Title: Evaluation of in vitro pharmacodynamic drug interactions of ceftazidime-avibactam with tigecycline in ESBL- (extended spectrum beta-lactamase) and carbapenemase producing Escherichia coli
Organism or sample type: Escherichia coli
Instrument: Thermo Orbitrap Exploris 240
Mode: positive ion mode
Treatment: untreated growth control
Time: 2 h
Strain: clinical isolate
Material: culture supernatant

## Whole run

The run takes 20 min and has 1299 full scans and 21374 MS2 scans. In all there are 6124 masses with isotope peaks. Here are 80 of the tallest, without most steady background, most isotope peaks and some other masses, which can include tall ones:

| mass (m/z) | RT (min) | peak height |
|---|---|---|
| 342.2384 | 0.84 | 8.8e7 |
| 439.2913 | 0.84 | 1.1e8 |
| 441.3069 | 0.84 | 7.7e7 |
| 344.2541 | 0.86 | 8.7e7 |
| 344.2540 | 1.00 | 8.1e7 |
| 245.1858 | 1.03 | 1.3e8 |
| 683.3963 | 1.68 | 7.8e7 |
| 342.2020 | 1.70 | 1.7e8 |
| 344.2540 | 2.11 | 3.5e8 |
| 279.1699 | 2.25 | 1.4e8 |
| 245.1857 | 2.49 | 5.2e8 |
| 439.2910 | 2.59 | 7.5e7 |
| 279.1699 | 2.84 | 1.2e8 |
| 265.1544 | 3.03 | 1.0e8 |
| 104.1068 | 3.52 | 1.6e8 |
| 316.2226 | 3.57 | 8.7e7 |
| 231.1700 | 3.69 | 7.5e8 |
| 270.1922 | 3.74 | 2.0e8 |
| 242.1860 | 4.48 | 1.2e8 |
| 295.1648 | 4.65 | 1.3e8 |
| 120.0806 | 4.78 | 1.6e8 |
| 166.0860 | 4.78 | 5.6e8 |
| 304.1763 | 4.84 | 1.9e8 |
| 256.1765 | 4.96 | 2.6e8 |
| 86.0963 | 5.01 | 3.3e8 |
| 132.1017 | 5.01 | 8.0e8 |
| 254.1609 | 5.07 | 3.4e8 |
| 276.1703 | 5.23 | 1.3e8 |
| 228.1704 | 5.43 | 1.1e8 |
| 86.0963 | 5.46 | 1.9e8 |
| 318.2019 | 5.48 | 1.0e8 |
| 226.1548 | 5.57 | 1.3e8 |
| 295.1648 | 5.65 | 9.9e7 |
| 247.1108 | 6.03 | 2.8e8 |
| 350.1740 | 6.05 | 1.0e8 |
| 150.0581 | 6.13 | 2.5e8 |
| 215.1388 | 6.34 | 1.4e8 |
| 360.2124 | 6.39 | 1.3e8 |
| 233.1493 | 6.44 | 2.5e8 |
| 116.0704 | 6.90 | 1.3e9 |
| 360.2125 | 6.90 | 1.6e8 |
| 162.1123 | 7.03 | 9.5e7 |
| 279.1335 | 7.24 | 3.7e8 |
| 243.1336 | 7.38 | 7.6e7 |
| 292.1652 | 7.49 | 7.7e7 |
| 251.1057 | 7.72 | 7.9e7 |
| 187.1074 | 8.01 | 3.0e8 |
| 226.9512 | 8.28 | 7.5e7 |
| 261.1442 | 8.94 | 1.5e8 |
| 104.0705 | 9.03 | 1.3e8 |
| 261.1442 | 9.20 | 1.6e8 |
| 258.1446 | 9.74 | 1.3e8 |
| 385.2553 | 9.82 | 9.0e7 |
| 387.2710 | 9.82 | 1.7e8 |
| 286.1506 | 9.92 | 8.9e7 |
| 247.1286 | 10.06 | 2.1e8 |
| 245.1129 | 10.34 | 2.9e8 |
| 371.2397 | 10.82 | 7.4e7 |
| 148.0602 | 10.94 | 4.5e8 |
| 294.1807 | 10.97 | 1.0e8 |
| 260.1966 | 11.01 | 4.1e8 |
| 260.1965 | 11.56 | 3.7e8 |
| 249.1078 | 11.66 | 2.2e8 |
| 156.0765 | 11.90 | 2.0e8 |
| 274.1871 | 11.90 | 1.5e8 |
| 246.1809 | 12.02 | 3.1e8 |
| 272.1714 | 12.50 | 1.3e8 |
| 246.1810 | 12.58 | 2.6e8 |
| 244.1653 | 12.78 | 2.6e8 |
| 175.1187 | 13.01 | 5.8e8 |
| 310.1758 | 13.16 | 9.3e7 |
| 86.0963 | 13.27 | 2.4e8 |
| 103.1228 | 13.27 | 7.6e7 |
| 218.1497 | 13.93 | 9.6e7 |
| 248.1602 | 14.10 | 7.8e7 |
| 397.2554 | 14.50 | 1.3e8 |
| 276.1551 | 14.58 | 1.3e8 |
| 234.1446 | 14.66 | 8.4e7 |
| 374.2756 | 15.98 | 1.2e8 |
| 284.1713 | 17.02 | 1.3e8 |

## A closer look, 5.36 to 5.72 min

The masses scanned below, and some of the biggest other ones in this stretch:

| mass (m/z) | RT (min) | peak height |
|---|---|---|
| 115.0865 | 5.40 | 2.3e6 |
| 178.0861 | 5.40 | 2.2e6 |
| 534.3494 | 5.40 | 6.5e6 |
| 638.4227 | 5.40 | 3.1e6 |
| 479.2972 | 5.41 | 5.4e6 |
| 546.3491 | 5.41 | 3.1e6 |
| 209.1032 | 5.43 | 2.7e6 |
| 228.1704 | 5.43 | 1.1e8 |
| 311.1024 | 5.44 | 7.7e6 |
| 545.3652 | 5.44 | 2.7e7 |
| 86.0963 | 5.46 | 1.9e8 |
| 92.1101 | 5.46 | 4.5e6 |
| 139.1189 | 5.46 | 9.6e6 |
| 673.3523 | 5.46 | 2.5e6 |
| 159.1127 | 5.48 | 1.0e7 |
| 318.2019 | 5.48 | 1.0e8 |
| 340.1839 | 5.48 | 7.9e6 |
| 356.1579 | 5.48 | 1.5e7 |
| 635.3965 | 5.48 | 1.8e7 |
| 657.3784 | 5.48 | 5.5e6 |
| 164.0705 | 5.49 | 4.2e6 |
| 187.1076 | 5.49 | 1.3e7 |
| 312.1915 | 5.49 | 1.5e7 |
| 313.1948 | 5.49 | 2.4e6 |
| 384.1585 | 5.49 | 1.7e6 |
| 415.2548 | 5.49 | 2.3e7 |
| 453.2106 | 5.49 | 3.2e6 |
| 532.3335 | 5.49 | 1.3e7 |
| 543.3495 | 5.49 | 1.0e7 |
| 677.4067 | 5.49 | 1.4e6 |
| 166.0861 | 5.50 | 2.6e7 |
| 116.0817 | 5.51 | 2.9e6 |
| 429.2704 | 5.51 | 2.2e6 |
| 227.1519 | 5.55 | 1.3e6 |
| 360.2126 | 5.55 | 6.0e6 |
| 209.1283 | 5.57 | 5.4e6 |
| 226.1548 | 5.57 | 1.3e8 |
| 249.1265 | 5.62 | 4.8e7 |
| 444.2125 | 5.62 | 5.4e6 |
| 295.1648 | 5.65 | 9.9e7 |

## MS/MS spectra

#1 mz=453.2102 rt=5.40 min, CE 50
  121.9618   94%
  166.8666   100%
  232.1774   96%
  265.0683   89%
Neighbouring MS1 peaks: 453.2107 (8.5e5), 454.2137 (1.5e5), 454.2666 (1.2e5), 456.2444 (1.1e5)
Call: Composition C19H34KN4O6+; not identified further. Another ion of the same compound would help confirm this. Much of the strong signal is not assigned to this ion.

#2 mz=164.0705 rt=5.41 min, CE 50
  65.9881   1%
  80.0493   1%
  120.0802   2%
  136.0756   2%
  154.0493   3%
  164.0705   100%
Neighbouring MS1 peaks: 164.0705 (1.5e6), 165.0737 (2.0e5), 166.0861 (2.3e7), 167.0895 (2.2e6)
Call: Neutral losses: CO to 136.0756, CO2 to 120.0802. Composition C9H10NO2+; not identified further.

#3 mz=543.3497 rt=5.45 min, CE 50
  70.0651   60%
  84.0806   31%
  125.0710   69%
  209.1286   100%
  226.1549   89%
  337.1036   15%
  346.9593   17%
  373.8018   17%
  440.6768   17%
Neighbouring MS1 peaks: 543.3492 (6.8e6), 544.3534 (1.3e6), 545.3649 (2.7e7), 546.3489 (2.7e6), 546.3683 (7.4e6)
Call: Low-mass fragments fit 125.0710 C6H9N2O+, 84.0806 C5H10N+, 70.0651 C4H8N+. Commonly read as 84.0806 (lysine or pipecolate immonium), 70.0651 (proline immonium), though other structures fit. Formula: undetermined. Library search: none.

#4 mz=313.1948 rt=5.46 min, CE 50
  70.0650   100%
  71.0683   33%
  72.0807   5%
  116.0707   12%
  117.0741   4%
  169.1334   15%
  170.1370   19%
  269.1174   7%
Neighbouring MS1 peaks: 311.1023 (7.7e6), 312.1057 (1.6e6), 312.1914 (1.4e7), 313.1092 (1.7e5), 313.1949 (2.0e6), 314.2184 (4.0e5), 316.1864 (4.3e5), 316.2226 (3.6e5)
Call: [M+H]+ of C15H25N3O4; a weak lead is Pro-Val-Pro, CC(C)C(NC(=O)C1CCCN1)C(=O)N1CCCC1C(=O)O or something close to it. Likely class: Carboxylic acids and derivatives. What was isolated is the M+1 isotope of that ion.

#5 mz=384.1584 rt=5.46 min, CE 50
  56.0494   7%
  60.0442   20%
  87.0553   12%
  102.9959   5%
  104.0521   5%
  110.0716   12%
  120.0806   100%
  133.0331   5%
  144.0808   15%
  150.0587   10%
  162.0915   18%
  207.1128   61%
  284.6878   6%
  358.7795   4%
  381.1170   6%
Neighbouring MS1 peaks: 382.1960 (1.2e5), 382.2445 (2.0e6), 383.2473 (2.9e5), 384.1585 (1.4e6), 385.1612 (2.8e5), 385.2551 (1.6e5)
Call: Likely Ser-Phe-Met, CSCCC(NC(=O)C(Cc1ccccc1)NC(=O)C(N)CO)C(=O)O or a close isomer (C17H25N3O5S, [M+H]+). Likely class: Polypeptides.

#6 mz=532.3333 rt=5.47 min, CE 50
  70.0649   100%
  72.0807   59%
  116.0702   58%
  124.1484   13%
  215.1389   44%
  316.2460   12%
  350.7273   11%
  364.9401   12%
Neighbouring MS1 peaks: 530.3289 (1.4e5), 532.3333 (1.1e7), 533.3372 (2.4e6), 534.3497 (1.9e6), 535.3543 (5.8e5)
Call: Low-mass fragments fit 116.0702 C5H10NO2+, 72.0807 C4H10N+, 70.0649 C4H8N+. Commonly read as 70.0649 (proline immonium), though other structures fit. Formula: undetermined. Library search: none.

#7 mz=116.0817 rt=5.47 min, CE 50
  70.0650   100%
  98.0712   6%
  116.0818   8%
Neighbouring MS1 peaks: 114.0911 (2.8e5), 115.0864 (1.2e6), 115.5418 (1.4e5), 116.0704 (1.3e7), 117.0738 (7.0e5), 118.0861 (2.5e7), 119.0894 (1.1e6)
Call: Ion C4H10N3O+, likely [M+H]+ of C4H9N3O; structure open. The spectrum may be mixed.

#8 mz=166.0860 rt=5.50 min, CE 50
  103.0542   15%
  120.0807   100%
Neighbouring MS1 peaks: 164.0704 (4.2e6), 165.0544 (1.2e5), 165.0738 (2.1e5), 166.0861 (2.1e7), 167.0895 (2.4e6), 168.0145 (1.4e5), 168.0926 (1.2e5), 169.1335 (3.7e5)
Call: [M+H]+, C9H11NO2, NC(Cc1ccccc1)C(=O)O, Phenylalanine [level 2]

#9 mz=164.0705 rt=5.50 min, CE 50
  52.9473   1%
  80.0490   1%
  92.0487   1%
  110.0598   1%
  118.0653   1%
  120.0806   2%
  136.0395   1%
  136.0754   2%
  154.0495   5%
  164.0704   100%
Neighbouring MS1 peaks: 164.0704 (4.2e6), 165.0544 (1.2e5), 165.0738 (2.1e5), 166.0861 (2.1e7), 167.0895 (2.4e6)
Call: Neutral losses: CO to 136.0754, C2H4 to 136.0395, CO2 to 120.0806, CH2O2 to 118.0653. Composition C9H10NO2+; not identified further. Likely class: Pyridines and derivatives.
Chance of each structure for C9H9NO2 [M+H]+: 2-cyclopropylpyridine-4-carboxylic acid, O=C(O)c1ccnc(C2CC2)c1, p=0.19; something else, p=0.81

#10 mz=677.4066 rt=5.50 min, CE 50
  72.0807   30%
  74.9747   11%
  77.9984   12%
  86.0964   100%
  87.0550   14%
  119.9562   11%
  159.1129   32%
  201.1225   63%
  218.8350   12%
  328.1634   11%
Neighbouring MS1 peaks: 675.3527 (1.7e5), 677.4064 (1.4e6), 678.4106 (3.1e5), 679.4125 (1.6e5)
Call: Low-mass fragments fit 159.1129 C7H15N2O2+, 87.0550 C3H7N2O+, 86.0964 C5H12N+, 72.0807 C4H10N+. Commonly read as 86.0964 (leucine or isoleucine immonium), though other structures fit. Formula: undetermined. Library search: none.

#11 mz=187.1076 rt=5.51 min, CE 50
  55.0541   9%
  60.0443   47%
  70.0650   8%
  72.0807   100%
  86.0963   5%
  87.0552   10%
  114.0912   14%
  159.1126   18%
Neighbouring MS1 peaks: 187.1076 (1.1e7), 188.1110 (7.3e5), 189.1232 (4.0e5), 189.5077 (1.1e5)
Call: Composition C8H15N2O3+; not identified further. Likely class: Carboxylic acids and derivatives. May be an in-source fragment.

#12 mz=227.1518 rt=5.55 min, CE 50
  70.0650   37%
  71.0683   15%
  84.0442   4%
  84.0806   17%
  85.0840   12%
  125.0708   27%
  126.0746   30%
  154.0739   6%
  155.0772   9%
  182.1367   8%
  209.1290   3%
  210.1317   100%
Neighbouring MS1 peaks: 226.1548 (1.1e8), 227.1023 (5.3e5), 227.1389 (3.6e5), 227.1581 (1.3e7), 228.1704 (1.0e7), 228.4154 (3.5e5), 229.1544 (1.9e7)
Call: Low-mass fragments fit 125.0708 C6H9N2O+, 84.0806 C5H10N+, 70.0650 C4H8N+. Commonly read as 84.0806 (lysine or pipecolate immonium), 70.0650 (proline immonium), though other structures fit. Formula: undetermined. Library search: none. The spectrum may be mixed.

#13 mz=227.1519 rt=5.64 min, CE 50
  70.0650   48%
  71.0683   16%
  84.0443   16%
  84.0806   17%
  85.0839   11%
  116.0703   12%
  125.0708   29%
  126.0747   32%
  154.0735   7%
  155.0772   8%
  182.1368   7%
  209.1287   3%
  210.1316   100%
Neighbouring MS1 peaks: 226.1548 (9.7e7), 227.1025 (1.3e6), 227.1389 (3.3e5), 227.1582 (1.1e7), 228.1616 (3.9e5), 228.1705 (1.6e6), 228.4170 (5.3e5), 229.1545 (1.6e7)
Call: Low-mass fragments fit 125.0708 C6H9N2O+, 116.0703 C5H10NO2+, 84.0806 C5H10N+, 84.0443 C4H6NO+, 70.0650 C4H8N+. Commonly read as 84.0806 (lysine or pipecolate immonium), 84.0443 (glutamate or glutamine fragment), 70.0650 (proline immonium), though other structures fit. Formula: undetermined. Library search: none. The spectrum may be mixed.

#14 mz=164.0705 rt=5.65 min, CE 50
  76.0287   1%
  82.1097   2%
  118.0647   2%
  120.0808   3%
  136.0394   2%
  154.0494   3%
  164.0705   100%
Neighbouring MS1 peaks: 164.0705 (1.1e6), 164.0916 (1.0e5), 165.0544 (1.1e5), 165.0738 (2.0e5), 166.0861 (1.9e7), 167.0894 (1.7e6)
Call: Neutral losses: C2H4 to 136.0394, CO2 to 120.0808, CH2O2 to 118.0647. Ion C9H10NO2+, likely [M+H]+ of C9H9NO2; structure open.

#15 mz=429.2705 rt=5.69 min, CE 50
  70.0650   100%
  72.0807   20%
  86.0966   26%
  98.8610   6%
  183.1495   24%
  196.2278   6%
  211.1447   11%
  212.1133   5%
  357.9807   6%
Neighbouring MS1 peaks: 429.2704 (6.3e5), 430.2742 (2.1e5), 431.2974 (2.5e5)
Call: Ion C20H37N4O6+, likely [M+H]+ of C20H36N4O6; structure open. Likely class: Polypeptides.
Chance of each structure for C20H36N4O6 [M+H]+: CCC(C)C(NC(=O)C1CCCN1C(=O)C(N)C(C)C)C(=O)NC(C(=O)O)C(C)O (in silico), p=0.08; CC(C)CC(NC(=O)C1CCCN1C(=O)C(N)C(C)C)C(=O)NC(C(=O)O)C(C)O (in silico), p=0.04; something else, p=0.88

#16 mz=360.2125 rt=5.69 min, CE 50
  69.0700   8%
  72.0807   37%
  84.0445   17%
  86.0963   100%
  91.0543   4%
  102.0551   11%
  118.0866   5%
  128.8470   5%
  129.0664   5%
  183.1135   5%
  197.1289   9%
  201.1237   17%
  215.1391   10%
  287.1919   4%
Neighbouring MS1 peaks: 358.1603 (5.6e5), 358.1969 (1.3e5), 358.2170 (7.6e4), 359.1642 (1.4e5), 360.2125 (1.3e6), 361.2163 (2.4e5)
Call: Ion C16H30N3O6+, likely [M+H]+ of C16H29N3O6; structure open.

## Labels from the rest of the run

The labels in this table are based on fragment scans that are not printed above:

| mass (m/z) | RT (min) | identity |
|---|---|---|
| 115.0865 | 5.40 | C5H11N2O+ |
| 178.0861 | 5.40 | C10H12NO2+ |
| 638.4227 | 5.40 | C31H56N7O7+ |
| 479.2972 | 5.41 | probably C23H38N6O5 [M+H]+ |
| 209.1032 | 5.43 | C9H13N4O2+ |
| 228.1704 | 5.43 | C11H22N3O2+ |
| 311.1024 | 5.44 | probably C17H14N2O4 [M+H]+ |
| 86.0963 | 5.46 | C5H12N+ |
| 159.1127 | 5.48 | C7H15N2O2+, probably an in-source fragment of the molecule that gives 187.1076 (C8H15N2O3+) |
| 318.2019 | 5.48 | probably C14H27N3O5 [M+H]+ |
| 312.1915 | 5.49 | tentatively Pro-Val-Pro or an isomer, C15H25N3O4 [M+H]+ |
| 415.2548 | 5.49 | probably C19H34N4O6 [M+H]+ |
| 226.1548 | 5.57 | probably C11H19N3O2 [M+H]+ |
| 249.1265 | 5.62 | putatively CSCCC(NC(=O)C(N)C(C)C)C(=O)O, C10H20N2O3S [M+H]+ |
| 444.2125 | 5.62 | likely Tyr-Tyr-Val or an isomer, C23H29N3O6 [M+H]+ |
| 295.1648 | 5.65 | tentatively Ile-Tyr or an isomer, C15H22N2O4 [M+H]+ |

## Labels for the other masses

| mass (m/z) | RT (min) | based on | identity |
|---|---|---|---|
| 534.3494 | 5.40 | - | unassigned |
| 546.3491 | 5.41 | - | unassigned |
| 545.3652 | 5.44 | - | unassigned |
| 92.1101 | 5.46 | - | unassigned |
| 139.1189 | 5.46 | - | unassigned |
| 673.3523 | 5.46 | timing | probably [2M+K]+ of the molecule that gives 318.2019 (C14H27N3O5) |
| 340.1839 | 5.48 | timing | probably [M+Na]+ of the molecule that gives 318.2019 (C14H27N3O5) |
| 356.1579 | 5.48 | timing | probably [M+K]+ of the molecule that gives 318.2019 (C14H27N3O5) |
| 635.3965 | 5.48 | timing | probably [2M+H]+ of the molecule that gives 318.2019 (C14H27N3O5) |
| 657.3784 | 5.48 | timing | probably [2M+Na]+ of the molecule that gives 318.2019 (C14H27N3O5) |
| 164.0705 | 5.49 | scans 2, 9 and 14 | probably C9H9NO2 [M+H]+ |
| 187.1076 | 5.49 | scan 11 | C8H15N2O3+ |
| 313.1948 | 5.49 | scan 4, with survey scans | probably an isotope peak of 312.1915 |
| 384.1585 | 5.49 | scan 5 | likely Ser-Phe-Met or an isomer, C17H25N3O5S [M+H]+ |
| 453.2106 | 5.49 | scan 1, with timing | probably [M+K]+ of the molecule that gives 415.2548 (C19H34N4O6) |
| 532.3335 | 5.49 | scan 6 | unassigned |
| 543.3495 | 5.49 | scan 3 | unassigned |
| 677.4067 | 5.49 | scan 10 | unassigned |
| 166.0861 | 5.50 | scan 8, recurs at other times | putatively Phenylalanine, C9H11NO2 [M+H]+ (perhaps background, or a peak's tail) |
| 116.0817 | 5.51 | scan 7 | probably C4H9N3O [M+H]+ (the spectrum may be mixed) |
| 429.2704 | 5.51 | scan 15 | probably C20H36N4O6 [M+H]+ |
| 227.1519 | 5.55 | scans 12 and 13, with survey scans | probably an isotope peak of 226.1548 |
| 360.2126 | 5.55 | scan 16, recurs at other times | probably C16H29N3O6 [M+H]+ (perhaps background, or a peak's tail) |
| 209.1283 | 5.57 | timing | probably [M+H-NH3]+ of the molecule that gives 226.1548 (C11H19N3O2) |

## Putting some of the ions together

- At 5.48 min, 6 masses probably come from one molecule, C14H27N3O5: 318.2019 [M+H]+, 340.1839 [M+Na]+, 356.1579 [M+K]+, 635.3965 [2M+H]+, 657.3784 [2M+Na]+ and 673.3523 [2M+K]+.
- At 5.49 min, 2 masses probably come from one molecule, C19H34N4O6: 415.2548 [M+H]+ and 453.2106 [M+K]+.
- At 5.57 min, 2 masses probably come from one molecule, C11H19N3O2: 226.1548 [M+H]+ and 209.1283 [M+H-NH3]+.